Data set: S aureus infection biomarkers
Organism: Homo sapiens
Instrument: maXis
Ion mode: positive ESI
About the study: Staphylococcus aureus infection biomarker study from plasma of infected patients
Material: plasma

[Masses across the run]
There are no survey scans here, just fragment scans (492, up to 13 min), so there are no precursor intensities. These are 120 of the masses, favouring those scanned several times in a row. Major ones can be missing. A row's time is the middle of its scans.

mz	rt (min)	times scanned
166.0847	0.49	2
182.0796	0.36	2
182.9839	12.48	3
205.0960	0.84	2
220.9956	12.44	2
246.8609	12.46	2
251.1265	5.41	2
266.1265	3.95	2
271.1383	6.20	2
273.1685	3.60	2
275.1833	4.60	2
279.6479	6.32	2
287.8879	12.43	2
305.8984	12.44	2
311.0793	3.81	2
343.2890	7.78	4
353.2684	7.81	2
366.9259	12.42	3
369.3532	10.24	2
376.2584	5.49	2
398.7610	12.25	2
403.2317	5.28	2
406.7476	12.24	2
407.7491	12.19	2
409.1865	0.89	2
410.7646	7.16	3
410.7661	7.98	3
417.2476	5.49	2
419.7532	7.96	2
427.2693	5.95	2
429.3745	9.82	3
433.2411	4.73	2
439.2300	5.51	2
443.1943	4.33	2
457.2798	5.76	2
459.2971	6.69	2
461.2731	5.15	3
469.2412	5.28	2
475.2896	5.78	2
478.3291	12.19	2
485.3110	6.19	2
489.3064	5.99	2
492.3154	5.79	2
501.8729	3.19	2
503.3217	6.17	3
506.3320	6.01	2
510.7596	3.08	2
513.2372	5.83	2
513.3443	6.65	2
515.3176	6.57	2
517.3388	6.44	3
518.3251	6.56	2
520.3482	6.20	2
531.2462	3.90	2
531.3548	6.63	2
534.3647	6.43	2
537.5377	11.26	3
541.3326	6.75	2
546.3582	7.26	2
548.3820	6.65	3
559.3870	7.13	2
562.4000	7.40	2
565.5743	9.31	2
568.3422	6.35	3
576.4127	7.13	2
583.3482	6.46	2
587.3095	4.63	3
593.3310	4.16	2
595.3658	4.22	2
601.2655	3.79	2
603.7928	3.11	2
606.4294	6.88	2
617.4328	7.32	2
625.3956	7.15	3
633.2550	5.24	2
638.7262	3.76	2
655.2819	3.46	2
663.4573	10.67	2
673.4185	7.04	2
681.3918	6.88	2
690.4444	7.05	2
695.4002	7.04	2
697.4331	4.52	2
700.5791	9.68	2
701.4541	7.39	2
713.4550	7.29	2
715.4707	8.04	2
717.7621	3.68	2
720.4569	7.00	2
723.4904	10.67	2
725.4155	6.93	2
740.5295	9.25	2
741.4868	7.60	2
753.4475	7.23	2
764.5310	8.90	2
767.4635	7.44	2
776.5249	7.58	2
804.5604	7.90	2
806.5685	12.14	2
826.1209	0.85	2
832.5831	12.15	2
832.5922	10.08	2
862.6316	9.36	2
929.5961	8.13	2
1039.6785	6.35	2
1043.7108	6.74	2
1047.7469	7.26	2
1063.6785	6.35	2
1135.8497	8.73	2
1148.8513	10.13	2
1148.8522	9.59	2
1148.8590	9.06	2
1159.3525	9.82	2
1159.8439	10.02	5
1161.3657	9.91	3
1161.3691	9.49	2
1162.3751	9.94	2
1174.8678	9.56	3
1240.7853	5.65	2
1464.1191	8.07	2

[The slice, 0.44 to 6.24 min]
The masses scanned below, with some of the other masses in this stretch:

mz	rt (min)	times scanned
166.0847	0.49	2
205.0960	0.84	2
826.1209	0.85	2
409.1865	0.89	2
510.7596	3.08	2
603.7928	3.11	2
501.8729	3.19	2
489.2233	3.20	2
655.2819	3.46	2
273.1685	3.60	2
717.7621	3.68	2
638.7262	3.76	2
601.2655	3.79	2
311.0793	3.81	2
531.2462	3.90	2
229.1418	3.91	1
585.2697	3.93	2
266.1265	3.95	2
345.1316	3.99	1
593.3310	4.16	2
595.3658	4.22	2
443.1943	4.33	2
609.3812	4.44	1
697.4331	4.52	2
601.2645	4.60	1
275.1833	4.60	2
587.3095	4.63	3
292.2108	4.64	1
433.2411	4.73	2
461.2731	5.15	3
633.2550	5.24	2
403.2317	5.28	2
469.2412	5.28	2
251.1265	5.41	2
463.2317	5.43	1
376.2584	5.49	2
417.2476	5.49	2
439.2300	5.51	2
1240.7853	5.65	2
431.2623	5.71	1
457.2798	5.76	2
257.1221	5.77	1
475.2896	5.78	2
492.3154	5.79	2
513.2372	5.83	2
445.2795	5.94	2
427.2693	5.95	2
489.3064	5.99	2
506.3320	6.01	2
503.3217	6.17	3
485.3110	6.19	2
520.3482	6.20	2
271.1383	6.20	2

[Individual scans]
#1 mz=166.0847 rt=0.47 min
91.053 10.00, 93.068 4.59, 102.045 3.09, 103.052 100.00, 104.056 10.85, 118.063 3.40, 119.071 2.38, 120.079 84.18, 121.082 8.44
Precursor loses CH2O2 to 120.079, C2H5NO2 to 91.053. Assigned ions: 120.079 C8H10N+, 103.052 C8H7+, 93.068 C7H9+, 91.053 C7H7+. [M+H]+ of C9H11NO2; best candidate, uncertain: Phenylalanine, NC(Cc1ccccc1)C(=O)O.
Chance of each structure for C9H11NO2 [M+H]+: 68% Phenylalanine, NC(Cc1ccccc1)C(=O)O | 32% something else

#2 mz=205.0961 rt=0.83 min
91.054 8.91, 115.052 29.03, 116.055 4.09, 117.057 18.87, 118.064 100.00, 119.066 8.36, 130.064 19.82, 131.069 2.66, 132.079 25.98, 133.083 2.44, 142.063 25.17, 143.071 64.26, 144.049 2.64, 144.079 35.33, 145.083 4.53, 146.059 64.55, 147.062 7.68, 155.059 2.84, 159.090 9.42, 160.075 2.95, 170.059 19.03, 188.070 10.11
Precursor loses NH3 to 188.070, H2O + NH3 to 170.059, C2H5NO2 to 130.064. Fragment formulas: 146.059 C9H8NO+, 144.079 C10H10N+, 118.064 C8H8N+, 115.052 C9H7+. Likely Tryptophan, NC(Cc1c[nH]c2ccccc12)C(=O)O (C11H12N2O2, [M+H]+). Class: Indoles and derivatives.
Chance of each structure for C11H12N2O2 [M+H]+: 72% Tryptophan, NC(Cc1c[nH]c2ccccc12)C(=O)O | 28% something else

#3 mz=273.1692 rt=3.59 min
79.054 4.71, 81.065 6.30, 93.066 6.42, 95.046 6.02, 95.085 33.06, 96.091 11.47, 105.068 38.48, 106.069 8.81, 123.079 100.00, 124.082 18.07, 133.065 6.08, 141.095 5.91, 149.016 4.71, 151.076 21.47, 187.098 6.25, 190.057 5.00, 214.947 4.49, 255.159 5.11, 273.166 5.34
Assigned product ions: 255.159 C14H23O4+, 133.065 C9H9O+, 123.079 C8H11O+, 105.068 C8H9+, 95.085 C7H11+, 79.054 C6H7+. Best ion formula, uncertain: C14H25O5+.

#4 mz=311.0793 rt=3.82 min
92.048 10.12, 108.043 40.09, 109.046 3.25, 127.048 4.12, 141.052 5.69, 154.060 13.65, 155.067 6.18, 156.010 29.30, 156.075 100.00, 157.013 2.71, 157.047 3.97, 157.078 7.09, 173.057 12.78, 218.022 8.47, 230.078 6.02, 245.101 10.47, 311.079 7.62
Peaks explained: 156.075 C6H10N3O2+, 156.010 C6H6NO2S+, 108.043 C6H6NO+. Likely Sulfadimethoxine, COc1cc(NS(=O)(=O)c2ccc(N)cc2)nc(OC)n1 (C12H14N4O4S, [M+H]+). Class: Benzene and substituted derivatives.
Chance of each structure for C12H14N4O4S [M+H]+: 78% Sulfadimethoxine, COc1cc(NS(=O)(=O)c2ccc(N)cc2)nc(OC)n1 | 9% sulphamoprine, COc1cc(OC)nc(NS(=O)(=O)c2ccc(N)cc2)n1 | 5% Sulfadoxine, COc1ncnc(NS(=O)(=O)c2ccc(N)cc2)c1OC | 8% something else

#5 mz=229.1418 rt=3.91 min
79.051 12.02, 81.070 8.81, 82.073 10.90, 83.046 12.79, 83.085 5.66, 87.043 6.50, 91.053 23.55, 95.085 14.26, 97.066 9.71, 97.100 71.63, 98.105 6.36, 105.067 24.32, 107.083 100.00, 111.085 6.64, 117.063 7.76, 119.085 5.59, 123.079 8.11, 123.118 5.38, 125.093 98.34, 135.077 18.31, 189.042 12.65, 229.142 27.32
Precursor loses C5H8O4 to 97.100. Best ion formula, uncertain: C12H21O4+. This ion alone may not settle the call.

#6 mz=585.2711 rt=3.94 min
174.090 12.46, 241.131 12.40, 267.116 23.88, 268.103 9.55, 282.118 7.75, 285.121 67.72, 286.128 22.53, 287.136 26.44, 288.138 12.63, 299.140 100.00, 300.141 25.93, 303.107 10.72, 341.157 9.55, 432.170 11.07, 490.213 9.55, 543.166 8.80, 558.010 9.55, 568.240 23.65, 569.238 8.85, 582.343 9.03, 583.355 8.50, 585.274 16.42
Precursor loses NH3 to 568.240. Best ion formula, uncertain: C33H37N4O6+. Class: Tetrapyrroles and derivatives.
Chance of each structure for C33H36N4O6 [M+H]+: 12% C=CC1=C(C)C(=O)NC1=Cc1[nH]c(Cc2[nH]c(C=C3NC(=O)C(C)=C3C=C)c(C)c2CCC(=O)O)c(CCC(=O)O)c1C | 5% C=Cc1c(Cc2[nH]c(C=C3NC(=O)C(C)=C3CCC(=O)O)c(C)c2C=C)[nH]c(C=C2NC(=O)C(C)=C2CCC(=O)O)c1C | 5% C=Cc1c(Cc2[nH]c(C=C3NC(=O)C(CCC(=O)O)=C3C)c(C)c2C=C)[nH]c(C=C2NC(=O)C(CCC(=O)O)=C2C)c1C | 78% something else

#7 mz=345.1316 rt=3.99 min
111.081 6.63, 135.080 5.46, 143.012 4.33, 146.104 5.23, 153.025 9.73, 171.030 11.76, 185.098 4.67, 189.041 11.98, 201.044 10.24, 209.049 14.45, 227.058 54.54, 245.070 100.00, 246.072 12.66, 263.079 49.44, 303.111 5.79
Best ion formula, uncertain: C17H22NaO6+. This ion alone may not settle the call. Much of the strong signal is not assigned to this ion.

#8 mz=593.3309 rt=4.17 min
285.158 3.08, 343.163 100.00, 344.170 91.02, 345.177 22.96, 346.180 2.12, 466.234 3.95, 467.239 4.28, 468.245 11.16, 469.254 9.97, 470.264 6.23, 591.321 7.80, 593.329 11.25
Ion C33H45N4O6+, likely [M+H]+ of C33H44N4O6; structure open. Class: Tetrapyrroles and derivatives.
Chance of each structure for C33H44N4O6 [M+H]+: 12% CCC1=C(C)C(=O)NC1CC1=NC(=Cc2[nH]c(CC3NC(=O)C(CC)C3C)c(C)c2CCC(=O)O)C(CCC(=O)O)=C1C (in silico) | 4% CCC=C(C)C(Cc1[nH]c(C=C2N=C(CC3NC(=O)C(C)=C3CC)C(C)=C2CCC(=O)O)c(CCC(=O)O)c1C)NC=O | 84% something else

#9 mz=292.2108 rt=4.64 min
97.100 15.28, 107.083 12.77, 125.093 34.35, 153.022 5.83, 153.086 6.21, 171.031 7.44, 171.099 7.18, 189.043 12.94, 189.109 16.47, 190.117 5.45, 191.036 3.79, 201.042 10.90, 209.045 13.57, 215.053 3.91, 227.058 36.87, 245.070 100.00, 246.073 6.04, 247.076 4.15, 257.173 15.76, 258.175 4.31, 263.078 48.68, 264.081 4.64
Precursor loses H2O + NH3 to 257.173. Best ion formula, uncertain: C14H30NO5+. This ion alone may not settle the call. Much of the strong signal is not assigned to this ion.

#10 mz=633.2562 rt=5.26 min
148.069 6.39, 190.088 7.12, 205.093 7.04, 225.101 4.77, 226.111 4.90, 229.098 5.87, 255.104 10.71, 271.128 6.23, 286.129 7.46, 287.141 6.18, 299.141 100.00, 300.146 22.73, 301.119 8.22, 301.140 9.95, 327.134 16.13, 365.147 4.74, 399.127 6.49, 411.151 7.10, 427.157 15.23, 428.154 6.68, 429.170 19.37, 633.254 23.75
Fragment formulas: 225.101 C14H13N2O+, 205.093 C6H13N4O4+, 148.069 C4H10N3O3+. Best ion formula, uncertain: C33H37N4O9+.

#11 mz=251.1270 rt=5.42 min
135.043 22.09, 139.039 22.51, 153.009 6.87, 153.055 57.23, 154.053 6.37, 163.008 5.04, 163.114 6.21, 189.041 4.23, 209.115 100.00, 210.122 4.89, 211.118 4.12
Precursor loses C2H2O to 209.115. Ion C14H19O4+, likely [M+H]+ of C14H18O4; structure open.

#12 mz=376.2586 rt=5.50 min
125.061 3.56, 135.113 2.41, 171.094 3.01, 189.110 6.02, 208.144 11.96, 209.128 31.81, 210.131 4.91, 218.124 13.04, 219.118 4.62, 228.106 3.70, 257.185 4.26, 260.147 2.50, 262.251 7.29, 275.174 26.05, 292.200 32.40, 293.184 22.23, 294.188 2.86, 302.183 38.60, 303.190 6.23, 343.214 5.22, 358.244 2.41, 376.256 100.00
Assigned product ions: 302.183 C17H24N3O2+, 293.184 C16H25N2O3+, 275.174 C16H23N2O2+, 262.251 C18H32N+, 209.128 C11H17N2O2+, 208.144 C11H18N3O+. [M+H]+ of C21H33N3O3; best candidate, uncertain: CC(C)(C)C(=O)Nc1cc(NC(=O)C(C)(C)C)cc(NC(=O)C(C)(C)C)c1. Class: Benzene and substituted derivatives.
Chance of each structure for C21H33N3O3 [M+H]+: 68% CC(C)(C)C(=O)Nc1cc(NC(=O)C(C)(C)C)cc(NC(=O)C(C)(C)C)c1 | 32% something else

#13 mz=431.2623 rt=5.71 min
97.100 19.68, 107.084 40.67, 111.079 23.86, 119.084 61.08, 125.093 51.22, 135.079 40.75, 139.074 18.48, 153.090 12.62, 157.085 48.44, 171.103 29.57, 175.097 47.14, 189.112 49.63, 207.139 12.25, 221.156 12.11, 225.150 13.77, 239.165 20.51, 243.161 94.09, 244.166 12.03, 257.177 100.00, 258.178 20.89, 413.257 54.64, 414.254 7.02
Ion C22H39O8+, likely [M+H]+ of C22H38O8; structure open.
Chance of each structure for C22H38O8 [M+H]+: 19% CC(C)(COC(=O)CCCCCCCC(=O)O)COC(=O)CCCCCCC(=O)O (in silico) | 81% something else

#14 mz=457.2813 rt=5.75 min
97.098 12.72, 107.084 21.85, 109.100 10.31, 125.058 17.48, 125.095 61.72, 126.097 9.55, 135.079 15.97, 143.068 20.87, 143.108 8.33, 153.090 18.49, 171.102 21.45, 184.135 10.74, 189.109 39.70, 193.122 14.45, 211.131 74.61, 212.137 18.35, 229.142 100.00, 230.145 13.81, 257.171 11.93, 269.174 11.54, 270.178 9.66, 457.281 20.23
Assigned product ions: 229.142 C12H21O4+, 211.131 C12H19O3+. Best ion formula, uncertain: C24H41O8+.

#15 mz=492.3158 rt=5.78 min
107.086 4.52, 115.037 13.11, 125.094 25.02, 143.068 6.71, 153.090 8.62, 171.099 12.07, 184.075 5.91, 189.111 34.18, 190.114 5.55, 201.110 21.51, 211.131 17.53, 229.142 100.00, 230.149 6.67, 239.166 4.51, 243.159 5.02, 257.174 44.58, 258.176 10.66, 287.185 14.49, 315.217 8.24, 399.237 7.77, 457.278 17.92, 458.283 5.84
Precursor loses H2O + NH3 to 457.278. Ion C24H46NO9+, likely [M+NH4]+ of C24H42O9; structure open. This scan alone may not settle the call.

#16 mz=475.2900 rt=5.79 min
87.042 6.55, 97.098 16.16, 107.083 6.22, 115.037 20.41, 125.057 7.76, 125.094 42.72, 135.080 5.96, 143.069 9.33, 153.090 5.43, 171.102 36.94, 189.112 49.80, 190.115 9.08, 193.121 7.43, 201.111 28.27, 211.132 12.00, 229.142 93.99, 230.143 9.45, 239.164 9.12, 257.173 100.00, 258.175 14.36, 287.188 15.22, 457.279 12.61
Elutes with scan 15, and the two masses fit one molecule, C24H42O9, as [M+NH4]+ there and [M+H]+ here. The ion is then C24H43O9+.

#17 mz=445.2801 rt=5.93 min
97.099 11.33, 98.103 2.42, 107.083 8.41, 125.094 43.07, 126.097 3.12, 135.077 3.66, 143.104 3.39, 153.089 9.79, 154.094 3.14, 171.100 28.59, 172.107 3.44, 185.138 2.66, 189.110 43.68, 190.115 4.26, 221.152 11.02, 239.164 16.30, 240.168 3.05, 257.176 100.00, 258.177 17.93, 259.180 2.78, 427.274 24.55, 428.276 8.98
Assigned ions: 189.110 C9H17O4+, 171.100 C9H15O3+, 125.094 C8H13O+. Ion C23H41O8+, likely [M+H]+ of C23H40O8; structure open.
Chance of each structure for C23H40O8 [M+H]+: 14% CC(C)(COC(=O)CCCCCCCC(=O)O)COC(=O)CCCCCCCC(=O)O (in silico) | 4% O=C(O)CCCCCCCC(=O)OCCCCCOC(=O)CCCCCCCC(=O)O (in silico) | 82% something else

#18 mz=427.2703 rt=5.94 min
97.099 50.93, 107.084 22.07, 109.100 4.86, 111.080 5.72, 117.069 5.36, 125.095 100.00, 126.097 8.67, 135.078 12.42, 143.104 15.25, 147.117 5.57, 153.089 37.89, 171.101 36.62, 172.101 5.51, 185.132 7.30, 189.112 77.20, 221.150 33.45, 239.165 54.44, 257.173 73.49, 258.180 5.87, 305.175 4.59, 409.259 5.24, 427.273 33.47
Elutes with scan 17, and together they fit one molecule, C23H40O8, as [M+H]+ there and [M+H-H2O]+ here. That would make the ion C23H39O7+.

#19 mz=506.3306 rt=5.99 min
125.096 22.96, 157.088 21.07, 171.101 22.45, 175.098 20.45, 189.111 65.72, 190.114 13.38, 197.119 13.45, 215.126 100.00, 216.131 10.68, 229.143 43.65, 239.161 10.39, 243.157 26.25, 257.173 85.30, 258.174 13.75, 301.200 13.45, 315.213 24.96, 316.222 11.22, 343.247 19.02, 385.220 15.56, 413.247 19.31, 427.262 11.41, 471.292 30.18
Precursor loses H2O + NH3 to 471.292. Peaks explained: 257.173 C14H25O4+, 229.143 C12H21O4+, 215.126 C11H19O4+, 189.111 C9H17O4+. Best ion formula, uncertain: C25H48NO9+.

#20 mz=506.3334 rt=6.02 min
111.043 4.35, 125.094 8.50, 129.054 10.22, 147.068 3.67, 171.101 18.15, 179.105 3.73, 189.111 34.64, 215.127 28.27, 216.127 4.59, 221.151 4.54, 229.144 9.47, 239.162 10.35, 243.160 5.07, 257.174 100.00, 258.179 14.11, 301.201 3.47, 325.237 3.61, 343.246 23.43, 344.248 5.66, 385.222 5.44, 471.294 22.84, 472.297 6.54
Precursor loses H2O + NH3 to 471.294. Assigned ions: 343.246 C19H35O5+, 257.174 C14H25O4+, 215.127 C11H19O4+, 189.111 C9H17O4+. Ion C25H48NO9+, likely [M+NH4]+ of C25H44O9; structure open.

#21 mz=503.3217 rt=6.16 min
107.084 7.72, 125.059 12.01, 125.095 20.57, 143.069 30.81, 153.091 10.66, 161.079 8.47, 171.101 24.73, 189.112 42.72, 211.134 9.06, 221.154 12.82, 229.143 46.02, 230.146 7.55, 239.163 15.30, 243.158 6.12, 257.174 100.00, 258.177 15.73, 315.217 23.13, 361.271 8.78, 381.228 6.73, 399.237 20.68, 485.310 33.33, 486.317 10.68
Precursor loses H2O to 485.310. Assigned product ions: 257.174 C14H25O4+, 229.143 C12H21O4+. Best ion formula, uncertain: C26H47O9+.

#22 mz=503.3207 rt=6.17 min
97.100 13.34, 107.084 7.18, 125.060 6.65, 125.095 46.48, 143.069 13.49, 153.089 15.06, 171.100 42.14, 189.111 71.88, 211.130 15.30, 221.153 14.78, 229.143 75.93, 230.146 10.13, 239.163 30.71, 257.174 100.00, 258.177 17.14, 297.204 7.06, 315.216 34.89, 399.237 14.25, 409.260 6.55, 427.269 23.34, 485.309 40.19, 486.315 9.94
Precursor loses H2O to 485.309. Assigned ions: 257.174 C14H25O4+, 229.143 C12H21O4+. Best ion formula, uncertain: C26H47O9+.

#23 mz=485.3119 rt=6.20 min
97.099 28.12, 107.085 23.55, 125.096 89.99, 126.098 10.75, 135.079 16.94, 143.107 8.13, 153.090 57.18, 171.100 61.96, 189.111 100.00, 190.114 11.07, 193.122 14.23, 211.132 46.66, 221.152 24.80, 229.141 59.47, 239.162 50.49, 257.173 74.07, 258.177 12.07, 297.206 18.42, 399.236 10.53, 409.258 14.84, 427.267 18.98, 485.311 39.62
Fragments: 257.173 C14H25O4+, 189.111 C9H17O4+, 125.096 C8H13O+. Best ion formula, uncertain: C26H45O8+.

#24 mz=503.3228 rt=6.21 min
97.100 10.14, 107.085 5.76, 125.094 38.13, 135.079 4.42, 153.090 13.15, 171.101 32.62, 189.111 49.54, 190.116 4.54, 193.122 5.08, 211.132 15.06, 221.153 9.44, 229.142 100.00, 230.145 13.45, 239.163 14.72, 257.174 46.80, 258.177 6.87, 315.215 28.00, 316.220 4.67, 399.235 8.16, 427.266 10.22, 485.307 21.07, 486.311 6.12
Precursor loses H2O to 485.307. Fragment formulas: 257.174 C14H25O4+, 229.142 C12H21O4+, 189.111 C9H17O4+. Ion C26H47O9+, likely [M+H]+ of C26H46O9; structure open.

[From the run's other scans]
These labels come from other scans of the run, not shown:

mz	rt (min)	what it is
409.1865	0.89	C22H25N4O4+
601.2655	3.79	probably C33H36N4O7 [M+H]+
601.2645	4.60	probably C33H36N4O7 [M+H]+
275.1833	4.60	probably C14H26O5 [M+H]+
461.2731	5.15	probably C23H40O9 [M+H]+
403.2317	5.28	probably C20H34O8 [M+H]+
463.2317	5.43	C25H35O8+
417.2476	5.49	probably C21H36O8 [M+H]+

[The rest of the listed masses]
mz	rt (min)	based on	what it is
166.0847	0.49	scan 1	tentatively Phenylalanine, C9H11NO2 [M+H]+
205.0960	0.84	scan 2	likely Tryptophan, C11H12N2O2 [M+H]+
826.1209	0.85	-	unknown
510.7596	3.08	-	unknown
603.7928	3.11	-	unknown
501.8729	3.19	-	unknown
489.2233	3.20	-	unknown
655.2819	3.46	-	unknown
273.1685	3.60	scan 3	tentatively C14H25O5+
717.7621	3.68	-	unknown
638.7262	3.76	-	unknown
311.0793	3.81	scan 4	likely Sulfadimethoxine, C12H14N4O4S [M+H]+, often an added standard
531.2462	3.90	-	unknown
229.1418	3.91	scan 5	tentatively C12H21O4+
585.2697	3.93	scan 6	tentatively C33H37N4O6+
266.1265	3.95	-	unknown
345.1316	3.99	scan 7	tentatively C17H22NaO6+ (the spectrum may be mixed)
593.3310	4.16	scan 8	probably C33H44N4O6 [M+H]+
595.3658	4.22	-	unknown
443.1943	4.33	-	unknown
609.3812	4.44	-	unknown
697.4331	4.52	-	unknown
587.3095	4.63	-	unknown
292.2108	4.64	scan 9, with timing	probably [M+NH4]+ of the molecule that gives 275.1833 (C14H26O5)
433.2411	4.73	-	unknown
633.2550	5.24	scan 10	tentatively C33H37N4O9+
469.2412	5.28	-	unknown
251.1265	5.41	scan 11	probably C14H18O4 [M+H]+
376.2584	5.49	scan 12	tentatively CC(C)(C)C(=O)Nc1cc(NC(=O)C(C)(C)C)cc(NC(=O)C(C)(C)C)c1, C21H33N3O3 [M+H]+, usually a lab contaminant
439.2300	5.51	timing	probably [M+Na]+ of the molecule that gives 417.2476 (C21H36O8)
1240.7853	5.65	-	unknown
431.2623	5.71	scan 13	probably C22H38O8 [M+H]+
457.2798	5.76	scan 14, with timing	probably [M+H-H2O]+ of the molecule that gives 492.3154 (C24H42O9)
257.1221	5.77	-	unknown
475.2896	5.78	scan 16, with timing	probably [M+H]+ of the molecule that gives 492.3154 (C24H42O9)
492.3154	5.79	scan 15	probably C24H42O9 [M+NH4]+
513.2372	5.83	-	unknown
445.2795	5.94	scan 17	probably C23H40O8 [M+H]+
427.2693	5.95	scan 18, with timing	probably [M+H-H2O]+ of the molecule that gives 445.2795 (C23H40O8)
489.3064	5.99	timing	probably [M+H]+ of the molecule that gives 506.3320 (C25H44O9)
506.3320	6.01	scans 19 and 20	probably C25H44O9 [M+NH4]+
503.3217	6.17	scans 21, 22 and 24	probably C26H46O9 [M+H]+
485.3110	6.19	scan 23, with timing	probably [M+H-H2O]+ of the molecule that gives 503.3217 (C26H46O9)
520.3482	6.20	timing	probably [M+NH4]+ of the molecule that gives 503.3217 (C26H46O9)
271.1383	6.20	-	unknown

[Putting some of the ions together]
- At 4.60 min, 2 masses probably come from one molecule, C14H26O5: 275.1833 [M+H]+ and 292.2108 [M+NH4]+.
- At 5.49 min, 2 masses probably come from one molecule, C21H36O8: 417.2476 [M+H]+ and 439.2300 [M+Na]+.
- At 5.79 min, 3 masses probably come from one molecule, C24H42O9: 492.3154 [M+NH4]+, 475.2896 [M+H]+ and 457.2798 [M+H-H2O]+.
- At 5.94 min, 2 masses probably come from one molecule, C23H40O8: 445.2795 [M+H]+ and 427.2693 [M+H-H2O]+.
- At 6.01 min, 2 masses probably come from one molecule, C25H44O9: 506.3320 [M+NH4]+ and 489.3064 [M+H]+.
- At 6.17 min, 3 masses probably come from one molecule, C26H46O9: 503.3217 [M+H]+, 520.3482 [M+NH4]+ and 485.3110 [M+H-H2O]+.